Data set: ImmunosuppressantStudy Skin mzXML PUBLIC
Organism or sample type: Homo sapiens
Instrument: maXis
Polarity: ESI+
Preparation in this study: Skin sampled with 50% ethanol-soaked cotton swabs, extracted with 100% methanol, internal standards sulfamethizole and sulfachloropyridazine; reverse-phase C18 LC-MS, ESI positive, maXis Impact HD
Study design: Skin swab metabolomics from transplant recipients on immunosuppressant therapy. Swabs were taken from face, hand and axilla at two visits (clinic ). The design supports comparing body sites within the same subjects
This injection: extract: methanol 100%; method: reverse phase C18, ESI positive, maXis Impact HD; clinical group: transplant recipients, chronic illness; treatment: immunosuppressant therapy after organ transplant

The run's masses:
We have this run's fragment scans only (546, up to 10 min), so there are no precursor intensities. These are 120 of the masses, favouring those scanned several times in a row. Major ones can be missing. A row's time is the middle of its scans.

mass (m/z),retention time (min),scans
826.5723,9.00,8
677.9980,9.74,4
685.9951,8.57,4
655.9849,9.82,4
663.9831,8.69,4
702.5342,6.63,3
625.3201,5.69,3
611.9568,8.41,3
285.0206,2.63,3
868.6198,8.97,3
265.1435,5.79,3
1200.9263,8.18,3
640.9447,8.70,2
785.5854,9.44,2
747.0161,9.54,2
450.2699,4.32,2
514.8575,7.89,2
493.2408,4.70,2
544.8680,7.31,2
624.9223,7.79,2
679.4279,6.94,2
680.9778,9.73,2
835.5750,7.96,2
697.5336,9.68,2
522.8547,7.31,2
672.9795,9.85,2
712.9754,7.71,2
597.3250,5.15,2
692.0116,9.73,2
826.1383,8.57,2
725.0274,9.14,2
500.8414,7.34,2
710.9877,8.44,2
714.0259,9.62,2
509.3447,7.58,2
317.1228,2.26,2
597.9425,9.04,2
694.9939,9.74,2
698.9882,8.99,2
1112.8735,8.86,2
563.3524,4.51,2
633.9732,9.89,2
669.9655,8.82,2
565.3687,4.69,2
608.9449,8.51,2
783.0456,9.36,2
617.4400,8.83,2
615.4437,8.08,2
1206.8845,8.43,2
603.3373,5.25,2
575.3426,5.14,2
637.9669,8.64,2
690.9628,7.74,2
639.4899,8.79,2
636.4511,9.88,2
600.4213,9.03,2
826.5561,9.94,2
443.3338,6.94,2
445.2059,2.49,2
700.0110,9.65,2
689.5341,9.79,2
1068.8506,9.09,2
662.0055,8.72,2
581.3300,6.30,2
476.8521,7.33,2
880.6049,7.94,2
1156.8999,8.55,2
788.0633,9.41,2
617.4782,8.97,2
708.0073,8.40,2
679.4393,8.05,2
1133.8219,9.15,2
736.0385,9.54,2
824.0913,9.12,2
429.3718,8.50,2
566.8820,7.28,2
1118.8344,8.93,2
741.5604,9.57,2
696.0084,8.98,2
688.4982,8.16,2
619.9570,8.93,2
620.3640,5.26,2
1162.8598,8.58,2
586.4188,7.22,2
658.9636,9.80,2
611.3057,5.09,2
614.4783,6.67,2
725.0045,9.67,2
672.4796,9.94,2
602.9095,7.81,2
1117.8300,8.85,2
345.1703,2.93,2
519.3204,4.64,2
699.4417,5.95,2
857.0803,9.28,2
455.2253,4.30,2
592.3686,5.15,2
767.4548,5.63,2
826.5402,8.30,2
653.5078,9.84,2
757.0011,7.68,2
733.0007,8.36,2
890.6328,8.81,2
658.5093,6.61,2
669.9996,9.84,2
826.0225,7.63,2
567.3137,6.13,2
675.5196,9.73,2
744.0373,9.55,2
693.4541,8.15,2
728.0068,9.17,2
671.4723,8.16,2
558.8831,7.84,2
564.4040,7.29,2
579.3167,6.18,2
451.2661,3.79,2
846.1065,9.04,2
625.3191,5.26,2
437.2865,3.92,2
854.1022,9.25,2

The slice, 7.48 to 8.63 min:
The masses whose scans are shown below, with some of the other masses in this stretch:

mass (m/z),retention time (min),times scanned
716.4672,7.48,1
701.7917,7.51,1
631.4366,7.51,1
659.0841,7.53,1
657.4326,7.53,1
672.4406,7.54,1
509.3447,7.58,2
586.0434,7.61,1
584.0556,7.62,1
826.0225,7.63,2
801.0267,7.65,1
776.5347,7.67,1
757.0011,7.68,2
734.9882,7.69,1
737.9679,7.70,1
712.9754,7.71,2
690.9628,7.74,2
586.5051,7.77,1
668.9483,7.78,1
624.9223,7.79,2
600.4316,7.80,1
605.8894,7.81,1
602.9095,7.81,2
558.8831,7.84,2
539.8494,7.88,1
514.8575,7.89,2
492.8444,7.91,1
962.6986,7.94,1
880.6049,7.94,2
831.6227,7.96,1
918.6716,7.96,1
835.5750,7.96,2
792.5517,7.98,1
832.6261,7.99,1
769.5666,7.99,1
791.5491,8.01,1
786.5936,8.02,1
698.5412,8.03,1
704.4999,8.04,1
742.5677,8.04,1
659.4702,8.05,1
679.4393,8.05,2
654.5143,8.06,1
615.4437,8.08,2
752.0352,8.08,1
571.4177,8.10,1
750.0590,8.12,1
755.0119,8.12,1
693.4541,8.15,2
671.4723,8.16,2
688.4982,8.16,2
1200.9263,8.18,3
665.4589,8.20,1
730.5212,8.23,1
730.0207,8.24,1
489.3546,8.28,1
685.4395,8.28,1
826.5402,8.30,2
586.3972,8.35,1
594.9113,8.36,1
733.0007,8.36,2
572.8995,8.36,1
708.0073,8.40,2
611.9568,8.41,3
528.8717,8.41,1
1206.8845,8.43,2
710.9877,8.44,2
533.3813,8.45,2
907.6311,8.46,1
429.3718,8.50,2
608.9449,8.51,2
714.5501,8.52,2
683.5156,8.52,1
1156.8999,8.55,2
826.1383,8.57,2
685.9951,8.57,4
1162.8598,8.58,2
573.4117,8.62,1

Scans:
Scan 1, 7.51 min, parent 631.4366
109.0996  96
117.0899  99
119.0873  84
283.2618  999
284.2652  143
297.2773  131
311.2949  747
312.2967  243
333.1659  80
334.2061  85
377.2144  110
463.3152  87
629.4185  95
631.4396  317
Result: Best ion formula, uncertain: C32H64NaO10+. Another ion of the same compound would help confirm this. Confidence 0.64.
Assigned peaks:
631.4396 C32H64NaO10+ precursor
377.2144 C16H34NaO8+
297.2773 C19H37O2+

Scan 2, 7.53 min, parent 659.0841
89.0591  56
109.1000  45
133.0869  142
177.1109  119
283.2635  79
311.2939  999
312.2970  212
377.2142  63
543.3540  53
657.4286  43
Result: Small ions: 89.0591 C4H9O2+. No confident formula. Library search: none.

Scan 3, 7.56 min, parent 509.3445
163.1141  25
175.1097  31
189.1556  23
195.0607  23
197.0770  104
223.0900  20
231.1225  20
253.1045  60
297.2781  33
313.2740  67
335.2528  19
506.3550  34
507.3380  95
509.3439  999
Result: Best ion formula, uncertain: C27H50NaO7+.

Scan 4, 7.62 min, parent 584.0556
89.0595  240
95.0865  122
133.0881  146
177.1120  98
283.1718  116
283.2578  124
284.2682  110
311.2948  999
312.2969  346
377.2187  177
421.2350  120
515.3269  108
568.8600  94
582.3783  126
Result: Small ions: 95.0865 C7H11+, 89.0595 C4H9O2+. Often a marker: 89.0595 (polyethylene glycol unit); isomers are possible. No confident formula. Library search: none.

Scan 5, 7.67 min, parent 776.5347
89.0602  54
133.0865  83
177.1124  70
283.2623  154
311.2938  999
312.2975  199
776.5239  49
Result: Small ions: 89.0602 C4H9O2+. No confident formula. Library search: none.

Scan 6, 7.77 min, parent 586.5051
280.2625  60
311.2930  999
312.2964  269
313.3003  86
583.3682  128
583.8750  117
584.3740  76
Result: Best ion formula, uncertain: C34H68NO6+. Confidence 0.53.
Assigned peaks:
280.2625 C18H34NO+

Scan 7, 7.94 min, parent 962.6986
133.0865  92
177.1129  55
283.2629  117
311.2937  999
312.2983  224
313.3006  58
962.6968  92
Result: C48H100NO17+; most likely C48H96O17 as [M+NH4]+. No structure assigned. Confidence 0.80.
Candidates for C48H96O17 [M+NH4]+, with the chance of each:
CCCCCCCCCCCCCCCCCC(=O)OCCOCCOCCOCCOCCOCCOCCOCCOCCOCCOCCOCCOCCOCCOCCO (in silico): 0.16
not listed: 0.84
Assigned peaks:
962.6968 C48H100NO17+ precursor
177.1129 C8H17O4+

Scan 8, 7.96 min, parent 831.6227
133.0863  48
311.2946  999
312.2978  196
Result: C42H88NO14+; most likely C42H84O14 as [M+NH4]+. No structure assigned. The selected precursor is its M+1 isotope peak. Confidence 0.82.

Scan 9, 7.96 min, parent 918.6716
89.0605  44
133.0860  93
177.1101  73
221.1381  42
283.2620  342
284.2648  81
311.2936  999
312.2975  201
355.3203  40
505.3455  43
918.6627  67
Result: Tentatively CCCCCCCCCCCCCCCCCC(=O)OCCOCCOCCOCCOCCOCCOCCOCCOCCOCCOCCOCCOCCOCCO or a related isomer (C46H92O16, [M+NH4]+). Confidence 0.58.
Assigned peaks:
918.6627 C46H96NO16+ precursor
355.3203 C22H43O3+
221.1381 C10H21O5+
89.0605 C4H9O2+

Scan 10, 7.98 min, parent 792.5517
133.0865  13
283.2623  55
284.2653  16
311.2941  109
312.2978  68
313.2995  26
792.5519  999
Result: Best ion formula, uncertain: C45H79NO8P+. A better scan would help confirm this. Confidence 0.72.

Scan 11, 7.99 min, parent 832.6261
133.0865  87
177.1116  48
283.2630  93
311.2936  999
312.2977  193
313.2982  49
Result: Best ion formula, uncertain: C42H88NO14+. The selected precursor is its M+2 isotope peak. Confidence 0.68.

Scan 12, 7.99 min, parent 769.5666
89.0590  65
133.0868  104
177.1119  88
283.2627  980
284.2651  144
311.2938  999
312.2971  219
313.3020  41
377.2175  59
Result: Best ion formula, uncertain: C40H81O13+. Confidence 0.78.
Assigned peaks:
377.2175 C18H33O8+
177.1119 C8H17O4+
89.0590 C4H9O2+

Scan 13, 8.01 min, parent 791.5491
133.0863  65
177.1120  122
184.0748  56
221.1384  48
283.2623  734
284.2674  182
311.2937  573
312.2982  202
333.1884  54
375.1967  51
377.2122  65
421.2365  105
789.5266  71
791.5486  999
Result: Best ion formula, uncertain: C40H80NaO13+. Another ion of the same compound would help confirm this. Confidence 0.76.
Assigned peaks:
791.5486 C40H80NaO13+ precursor
377.2122 C25H29O3+
333.1884 C14H30NaO7+
221.1384 C10H21O5+
177.1120 C8H17O4+

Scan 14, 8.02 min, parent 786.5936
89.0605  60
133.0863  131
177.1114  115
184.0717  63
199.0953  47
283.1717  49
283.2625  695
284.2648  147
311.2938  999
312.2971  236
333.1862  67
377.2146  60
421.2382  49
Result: Tentatively CCCCCCCCCCCCCCCCCC(=O)OCCOCCOCCOCCOCCOCCOCCOCCOCCOCCOCCO or a related isomer (C40H80O13, [M+NH4]+). Confidence 0.58.
Assigned peaks:
333.1862 C23H25O2+
199.0953 C10H15O4+
177.1114 C8H17O4+
89.0605 C4H9O2+

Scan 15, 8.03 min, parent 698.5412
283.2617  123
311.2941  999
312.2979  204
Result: Likely CCCCCCCCCCCCCCCCCC(=O)OCCOCCOCCOCCOCCOCCOCCOCCOCCO or a close isomer (C36H72O11, [M+NH4]+). Confidence 0.72. Likely class: Fatty Acyls.

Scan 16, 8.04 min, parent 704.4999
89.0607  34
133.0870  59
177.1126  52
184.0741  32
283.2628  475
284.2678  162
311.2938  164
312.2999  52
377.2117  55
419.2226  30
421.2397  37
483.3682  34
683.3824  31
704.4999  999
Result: Best ion formula, uncertain: C36H72NaO11+. The selected precursor is its M+1 isotope peak. Confidence 0.60.

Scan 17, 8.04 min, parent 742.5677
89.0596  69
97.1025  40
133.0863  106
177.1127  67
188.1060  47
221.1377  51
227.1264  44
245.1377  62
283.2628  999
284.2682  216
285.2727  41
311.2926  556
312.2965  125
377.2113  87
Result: C38H80NO12+; most likely C38H76O12 as [M+NH4]+. No structure assigned. Confidence 0.86.
Candidates for C38H76O12 [M+NH4]+, with the chance of each:
CCCCCCCCCCCCCCCC(=O)OCCOCCOCCOCCOCCOCCOCCOCCOCCOCCOCC: 0.27
CCCCCCCCCCCCCCCCCC(=O)OCCOCCOCCOCCOCCOCCOCCOCCOCCOCCO: 0.23
not listed: 0.50
Assigned peaks:
245.1377 C12H21O5+
221.1377 C10H21O5+
188.1060 C12H14NO+
177.1127 C8H17O4+
89.0596 C4H9O2+

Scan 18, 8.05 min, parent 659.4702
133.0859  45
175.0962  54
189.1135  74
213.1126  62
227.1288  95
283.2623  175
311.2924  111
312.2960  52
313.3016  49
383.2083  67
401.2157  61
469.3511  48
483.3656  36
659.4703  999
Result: Best ion formula, uncertain: C34H68NaO10+. Another ion of the same compound would help confirm this. Confidence 0.67.
Assigned peaks:
659.4703 C34H68NaO10+ precursor
483.3656 C26H52NaO6+
469.3511 C25H50NaO6+
401.2157 C18H34NaO8+
227.1288 C12H19O4+
213.1126 C11H17O4+
189.1135 C9H17O4+
175.0962 C8H15O4+

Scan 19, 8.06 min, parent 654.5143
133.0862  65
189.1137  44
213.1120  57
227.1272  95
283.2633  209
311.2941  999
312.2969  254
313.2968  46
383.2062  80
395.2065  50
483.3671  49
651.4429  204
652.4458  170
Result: Tentatively CCCCCCCCCCCCCCCCCC(=O)OCCOCCOCCOCCOCCOCCOCCOCCO or a related isomer (C34H68O10, [M+NH4]+). Confidence 0.52. Likely class: Fatty Acyls.
Assigned peaks:
227.1272 C12H19O4+
213.1120 C11H17O4+

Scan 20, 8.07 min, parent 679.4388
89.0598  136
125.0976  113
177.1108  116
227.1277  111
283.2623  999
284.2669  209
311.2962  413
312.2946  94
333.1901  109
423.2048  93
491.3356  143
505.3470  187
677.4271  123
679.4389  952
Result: Best ion formula, uncertain: C36H64NaO10+.
Assigned peaks:
679.4389 C36H64NaO10+ precursor
505.3470 C28H50NaO6+
227.1277 C12H19O4+

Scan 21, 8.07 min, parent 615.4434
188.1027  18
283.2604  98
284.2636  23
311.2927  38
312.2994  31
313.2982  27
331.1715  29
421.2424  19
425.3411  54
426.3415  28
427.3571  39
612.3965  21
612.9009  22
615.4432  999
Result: The ion is C32H64NaO9+. Another ion of the same compound would help confirm this.

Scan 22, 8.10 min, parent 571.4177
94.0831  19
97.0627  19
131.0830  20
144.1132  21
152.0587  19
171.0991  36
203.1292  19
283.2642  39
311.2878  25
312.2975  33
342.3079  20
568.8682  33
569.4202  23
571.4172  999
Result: Best ion formula, uncertain: C30H60NaO8+. Another ion of the same compound would help confirm this.

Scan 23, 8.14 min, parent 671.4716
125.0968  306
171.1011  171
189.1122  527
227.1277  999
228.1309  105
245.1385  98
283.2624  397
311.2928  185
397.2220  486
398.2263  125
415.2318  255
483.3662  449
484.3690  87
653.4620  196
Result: Best ion formula, uncertain: C37H67O10+.
Assigned peaks:
653.4620 C37H65O9+
483.3662 C28H51O6+
415.2318 C21H35O8+
397.2220 C21H33O7+
245.1385 C12H21O5+
227.1277 C12H19O4+
189.1122 C9H17O4+
171.1011 C9H15O3+
125.0968 C8H13O+

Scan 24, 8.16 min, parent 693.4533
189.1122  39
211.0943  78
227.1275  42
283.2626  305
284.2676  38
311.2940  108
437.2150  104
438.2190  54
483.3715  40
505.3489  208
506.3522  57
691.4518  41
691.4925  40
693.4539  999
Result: Best ion formula, uncertain: C37H66NaO10+.
Assigned peaks:
693.4539 C37H66NaO10+ precursor
505.3489 C28H50NaO6+
437.2150 C21H34NaO8+
227.1275 C12H19O4+
211.0943 C9H16NaO4+
189.1122 C9H17O4+

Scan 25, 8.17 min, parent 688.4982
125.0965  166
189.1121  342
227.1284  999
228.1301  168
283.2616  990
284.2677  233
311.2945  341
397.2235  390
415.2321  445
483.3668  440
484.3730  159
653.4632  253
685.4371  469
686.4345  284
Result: Best ion formula, uncertain: C37H70NO10+.
Assigned peaks:
653.4632 C37H65O9+
483.3668 C28H51O6+
415.2321 C21H35O8+
227.1284 C12H19O4+
189.1121 C9H17O4+
125.0965 C8H13O+

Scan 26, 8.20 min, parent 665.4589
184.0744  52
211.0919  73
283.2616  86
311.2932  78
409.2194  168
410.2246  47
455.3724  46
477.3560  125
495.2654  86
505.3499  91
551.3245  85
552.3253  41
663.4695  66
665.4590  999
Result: No confident formula. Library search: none.

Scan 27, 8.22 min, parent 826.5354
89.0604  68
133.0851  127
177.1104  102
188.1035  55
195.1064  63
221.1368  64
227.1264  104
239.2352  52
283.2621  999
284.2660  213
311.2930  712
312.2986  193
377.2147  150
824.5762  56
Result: Best ion formula, uncertain: C44H76NO13+. A better scan would help confirm this. Confidence 0.73.
Assigned peaks:
227.1264 C12H19O4+

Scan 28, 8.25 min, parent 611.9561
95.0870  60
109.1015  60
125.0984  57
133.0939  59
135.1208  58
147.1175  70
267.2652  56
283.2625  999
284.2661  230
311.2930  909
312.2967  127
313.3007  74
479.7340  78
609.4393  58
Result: Small ions: 147.1175 C11H15+, 109.1015 C8H13+. No confident formula. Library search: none.

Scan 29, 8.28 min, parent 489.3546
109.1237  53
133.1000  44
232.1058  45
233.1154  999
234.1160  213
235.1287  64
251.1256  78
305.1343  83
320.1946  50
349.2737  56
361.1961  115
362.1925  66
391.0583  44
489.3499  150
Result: C28H50NaO5+; most likely C28H50O5 as [M+Na]+. No structure assigned. A better scan would help confirm this. Confidence 0.84.
Assigned peaks:
489.3499 C28H50NaO5+ precursor
305.1343 C15H22NaO5+
251.1256 C12H20NaO4+
233.1154 C12H18NaO3+

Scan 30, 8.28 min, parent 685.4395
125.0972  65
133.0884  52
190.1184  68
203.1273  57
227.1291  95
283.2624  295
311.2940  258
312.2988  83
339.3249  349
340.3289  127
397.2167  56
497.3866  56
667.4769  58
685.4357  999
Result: Small ions: 125.0972 C8H13O+. No confident formula. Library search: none.

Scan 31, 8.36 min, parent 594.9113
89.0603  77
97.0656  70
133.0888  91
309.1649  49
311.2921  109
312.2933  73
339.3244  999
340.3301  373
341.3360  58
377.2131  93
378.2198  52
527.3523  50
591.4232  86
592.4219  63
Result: Small ions: 97.0656 C6H9O+, 89.0603 C4H9O2+. No confident formula. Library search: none.

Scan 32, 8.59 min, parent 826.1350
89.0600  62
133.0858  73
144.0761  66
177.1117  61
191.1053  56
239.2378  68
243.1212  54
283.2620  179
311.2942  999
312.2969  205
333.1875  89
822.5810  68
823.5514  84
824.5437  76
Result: Small ions: 144.0761 C5H10N3O2+, 89.0600 C4H9O2+. No confident formula. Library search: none.

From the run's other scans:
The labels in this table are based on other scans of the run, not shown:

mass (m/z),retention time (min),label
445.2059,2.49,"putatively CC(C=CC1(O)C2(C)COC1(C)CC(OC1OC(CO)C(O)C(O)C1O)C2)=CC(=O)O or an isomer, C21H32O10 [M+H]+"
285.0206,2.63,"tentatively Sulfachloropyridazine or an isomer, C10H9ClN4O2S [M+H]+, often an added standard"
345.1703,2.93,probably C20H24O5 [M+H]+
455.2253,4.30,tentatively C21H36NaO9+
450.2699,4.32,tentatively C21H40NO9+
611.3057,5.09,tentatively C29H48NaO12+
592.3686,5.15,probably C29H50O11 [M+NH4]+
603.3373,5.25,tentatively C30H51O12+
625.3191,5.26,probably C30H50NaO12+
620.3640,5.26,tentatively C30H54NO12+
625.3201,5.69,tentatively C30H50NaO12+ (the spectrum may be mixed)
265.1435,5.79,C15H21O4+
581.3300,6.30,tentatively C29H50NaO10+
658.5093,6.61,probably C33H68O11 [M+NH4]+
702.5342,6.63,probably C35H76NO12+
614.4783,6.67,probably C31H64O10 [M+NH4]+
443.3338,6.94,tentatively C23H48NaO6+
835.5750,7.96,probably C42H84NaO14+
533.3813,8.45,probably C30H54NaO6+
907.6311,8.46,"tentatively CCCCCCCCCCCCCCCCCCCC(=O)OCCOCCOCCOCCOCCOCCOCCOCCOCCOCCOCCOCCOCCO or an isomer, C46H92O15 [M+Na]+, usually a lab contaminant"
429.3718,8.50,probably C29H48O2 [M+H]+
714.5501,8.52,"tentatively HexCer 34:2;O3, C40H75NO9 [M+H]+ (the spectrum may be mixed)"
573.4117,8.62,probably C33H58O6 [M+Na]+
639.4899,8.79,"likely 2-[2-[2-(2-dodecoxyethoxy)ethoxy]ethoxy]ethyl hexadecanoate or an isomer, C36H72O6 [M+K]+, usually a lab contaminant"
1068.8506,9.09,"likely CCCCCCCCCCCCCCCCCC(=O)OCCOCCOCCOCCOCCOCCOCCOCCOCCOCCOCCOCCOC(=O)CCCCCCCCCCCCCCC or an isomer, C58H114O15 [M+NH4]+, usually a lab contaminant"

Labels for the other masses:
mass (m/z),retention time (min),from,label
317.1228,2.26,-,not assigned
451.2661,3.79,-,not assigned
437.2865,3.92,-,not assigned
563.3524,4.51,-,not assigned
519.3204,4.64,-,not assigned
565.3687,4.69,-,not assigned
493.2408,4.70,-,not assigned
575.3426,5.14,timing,probably [M+H]+ of the molecule that gives 592.3686 (C29H50O11)
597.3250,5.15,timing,probably [M+Na]+ of the molecule that gives 592.3686 (C29H50O11)
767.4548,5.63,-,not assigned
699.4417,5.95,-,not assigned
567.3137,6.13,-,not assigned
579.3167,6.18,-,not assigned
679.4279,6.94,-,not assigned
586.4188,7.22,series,"probably a PEG-type polymer or detergent, one of a series with steps of C2H4O"
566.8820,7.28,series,"probably a PEG-type polymer or detergent, one of a series with steps of C2H4O"
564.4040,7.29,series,"probably a PEG-type polymer or detergent, one of a series with steps of C2H4O"
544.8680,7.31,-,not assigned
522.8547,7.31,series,"probably a PEG-type polymer or detergent, one of a series with steps of C2H4O"
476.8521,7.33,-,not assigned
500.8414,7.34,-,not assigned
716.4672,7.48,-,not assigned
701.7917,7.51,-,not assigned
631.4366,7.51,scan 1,tentatively C32H64NaO10+
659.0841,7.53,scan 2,not assigned
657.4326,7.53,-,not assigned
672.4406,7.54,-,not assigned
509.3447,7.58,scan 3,tentatively C27H50NaO7+
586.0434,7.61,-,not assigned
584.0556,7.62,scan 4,not assigned
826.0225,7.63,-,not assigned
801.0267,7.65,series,"probably a PEG-type polymer or detergent, one of a series with steps of C2H4O"
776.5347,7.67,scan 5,not assigned
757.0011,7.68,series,"probably a PEG-type polymer or detergent, one of a series with steps of C2H4O"
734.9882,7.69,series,"probably a PEG-type polymer or detergent, one of a series with steps of C2H4O"
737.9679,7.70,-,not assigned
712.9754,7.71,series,"probably a PEG-type polymer or detergent, one of a series with steps of C2H4O"
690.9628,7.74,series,"probably a PEG-type polymer or detergent, one of a series with steps of C2H4O"
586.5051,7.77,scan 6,tentatively C34H68NO6+
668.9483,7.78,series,"probably a PEG-type polymer or detergent, one of a series with steps of C2H4O"
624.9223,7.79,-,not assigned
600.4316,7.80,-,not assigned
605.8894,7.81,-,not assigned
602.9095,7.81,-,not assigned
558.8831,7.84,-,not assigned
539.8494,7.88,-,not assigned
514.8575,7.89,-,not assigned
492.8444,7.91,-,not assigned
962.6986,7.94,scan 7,probably C48H96O17 [M+NH4]+
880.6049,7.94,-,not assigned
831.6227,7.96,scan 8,perhaps an isotope peak of C42H88NO14+
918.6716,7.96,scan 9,"tentatively CCCCCCCCCCCCCCCCCC(=O)OCCOCCOCCOCCOCCOCCOCCOCCOCCOCCOCCOCCOCCOCCO or an isomer, C46H92O16 [M+NH4]+, usually a lab contaminant"
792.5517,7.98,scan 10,tentatively C45H79NO8P+
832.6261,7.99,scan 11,perhaps an isotope peak of C42H88NO14+
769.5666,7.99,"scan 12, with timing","probably [M+H]+ of the molecule that gives 786.5936 (C40H80O13), usually a lab contaminant"
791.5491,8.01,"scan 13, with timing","probably [M+Na]+ of the molecule that gives 786.5936 (C40H80O13), usually a lab contaminant"
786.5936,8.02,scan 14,"tentatively CCCCCCCCCCCCCCCCCC(=O)OCCOCCOCCOCCOCCOCCOCCOCCOCCOCCOCCO or an isomer, C40H80O13 [M+NH4]+, usually a lab contaminant"
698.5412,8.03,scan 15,"likely CCCCCCCCCCCCCCCCCC(=O)OCCOCCOCCOCCOCCOCCOCCOCCOCCO or an isomer, C36H72O11 [M+NH4]+, usually a lab contaminant"
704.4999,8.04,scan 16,perhaps an isotope peak of C36H72NaO11+
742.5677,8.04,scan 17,probably C38H76O12 [M+NH4]+
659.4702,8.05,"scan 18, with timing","probably [M+Na]+ of the molecule that gives 654.5143 (C34H68O10), usually a lab contaminant"
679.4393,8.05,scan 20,tentatively C36H64NaO10+
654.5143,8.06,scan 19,"tentatively CCCCCCCCCCCCCCCCCC(=O)OCCOCCOCCOCCOCCOCCOCCOCCO or an isomer, C34H68O10 [M+NH4]+, usually a lab contaminant"
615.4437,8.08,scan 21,probably C32H64NaO9+
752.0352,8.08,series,"probably a PEG-type polymer or detergent, one of a series with steps of C2H4O"
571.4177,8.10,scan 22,tentatively C30H60NaO8+
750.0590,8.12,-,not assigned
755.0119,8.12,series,"probably a PEG-type polymer or detergent, one of a series with steps of C2H4O"
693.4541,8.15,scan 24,tentatively C37H66NaO10+
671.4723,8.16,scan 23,tentatively C37H67O10+
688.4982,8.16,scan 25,tentatively C37H70NO10+
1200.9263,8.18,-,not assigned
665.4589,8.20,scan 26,not assigned
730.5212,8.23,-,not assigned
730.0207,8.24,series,"probably a PEG-type polymer or detergent, one of a series with steps of C2H4O"
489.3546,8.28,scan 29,probably C28H50O5 [M+Na]+
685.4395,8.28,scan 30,not assigned
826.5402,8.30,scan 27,tentatively C44H76NO13+
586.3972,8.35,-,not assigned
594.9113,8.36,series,"probably a PEG-type polymer or detergent, one of a series with steps of C2H4O"
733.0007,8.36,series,"probably a PEG-type polymer or detergent, one of a series with steps of C2H4O"
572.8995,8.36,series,"probably a PEG-type polymer or detergent, one of a series with steps of C2H4O"
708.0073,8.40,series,"probably a PEG-type polymer or detergent, one of a series with steps of C2H4O"
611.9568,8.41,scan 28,not assigned
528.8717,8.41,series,"probably a PEG-type polymer or detergent, one of a series with steps of C2H4O"
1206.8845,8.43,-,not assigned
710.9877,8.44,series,"probably a PEG-type polymer or detergent, one of a series with steps of C2H4O"
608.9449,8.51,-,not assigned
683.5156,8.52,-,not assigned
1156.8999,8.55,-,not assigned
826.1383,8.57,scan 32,not assigned
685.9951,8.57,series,"probably a PEG-type polymer or detergent, one of a series with steps of C2H4O"
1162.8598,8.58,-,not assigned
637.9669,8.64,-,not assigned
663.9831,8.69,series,"probably a PEG-type polymer or detergent, one of a series with steps of C2H4O"
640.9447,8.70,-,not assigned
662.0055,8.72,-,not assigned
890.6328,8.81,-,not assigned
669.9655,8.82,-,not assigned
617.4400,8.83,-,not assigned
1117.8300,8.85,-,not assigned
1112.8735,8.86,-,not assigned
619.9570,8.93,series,"probably a PEG-type polymer or detergent, one of a series with steps of C2H4O"
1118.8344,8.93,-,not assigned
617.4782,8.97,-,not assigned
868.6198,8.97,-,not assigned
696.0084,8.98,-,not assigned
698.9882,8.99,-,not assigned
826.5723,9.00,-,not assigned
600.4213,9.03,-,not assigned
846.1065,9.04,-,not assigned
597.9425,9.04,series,"probably a PEG-type polymer or detergent, one of a series with steps of C2H4O"
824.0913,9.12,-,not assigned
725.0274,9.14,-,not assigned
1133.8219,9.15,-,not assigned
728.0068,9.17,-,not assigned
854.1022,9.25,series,"probably a PEG-type polymer or detergent, one of a series with steps of C2H4O"
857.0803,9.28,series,"probably a PEG-type polymer or detergent, one of a series with steps of C2H4O"
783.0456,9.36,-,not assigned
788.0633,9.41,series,"probably a PEG-type polymer or detergent, one of a series with steps of C2H4O"
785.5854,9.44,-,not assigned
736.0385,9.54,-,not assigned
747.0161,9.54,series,"probably a PEG-type polymer or detergent, one of a series with steps of C2H4O"
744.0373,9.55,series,"probably a PEG-type polymer or detergent, one of a series with steps of C2H4O"
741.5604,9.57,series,"probably a PEG-type polymer or detergent, one of a series with steps of C2H4O"
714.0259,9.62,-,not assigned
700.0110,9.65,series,"probably a PEG-type polymer or detergent, one of a series with steps of C2H4O"
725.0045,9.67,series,"probably a PEG-type polymer or detergent, one of a series with steps of C2H4O"
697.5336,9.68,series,"probably a PEG-type polymer or detergent, one of a series with steps of C2H4O"
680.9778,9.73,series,"probably a PEG-type polymer or detergent, one of a series with steps of C2H4O"
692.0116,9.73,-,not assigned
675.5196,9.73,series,"probably a PEG-type polymer or detergent, one of a series with steps of C2H4O"
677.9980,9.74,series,"probably a PEG-type polymer or detergent, one of a series with steps of C2H4O"
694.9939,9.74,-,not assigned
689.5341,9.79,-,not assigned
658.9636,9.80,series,"probably a PEG-type polymer or detergent, one of a series with steps of C2H4O"
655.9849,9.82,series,"probably a PEG-type polymer or detergent, one of a series with steps of C2H4O"
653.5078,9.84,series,"probably a PEG-type polymer or detergent, one of a series with steps of C2H4O"
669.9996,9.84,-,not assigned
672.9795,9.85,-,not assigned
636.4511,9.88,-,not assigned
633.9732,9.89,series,"probably a PEG-type polymer or detergent, one of a series with steps of C2H4O"
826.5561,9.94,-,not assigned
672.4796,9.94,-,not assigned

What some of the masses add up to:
- At 5.15 min, 3 masses probably come from one molecule, C29H50O11: 592.3686 [M+NH4]+, 575.3426 [M+H]+ and 597.3250 [M+Na]+.
- At 8.02 min, 3 masses probably come from one molecule, tentatively CCCCCCCCCCCCCCCCCC(=O)OCCOCCOCCOCCOCCOCCOCCOCCOCCOCCOCCO or an isomer (C40H80O13), usually a lab contaminant: 786.5936 [M+NH4]+, 769.5666 [M+H]+ and 791.5491 [M+Na]+.
- At 8.06 min, 2 masses probably come from one molecule, tentatively CCCCCCCCCCCCCCCCCC(=O)OCCOCCOCCOCCOCCOCCOCCOCCO or an isomer (C34H68O10), usually a lab contaminant: 654.5143 [M+NH4]+ and 659.4702 [M+Na]+.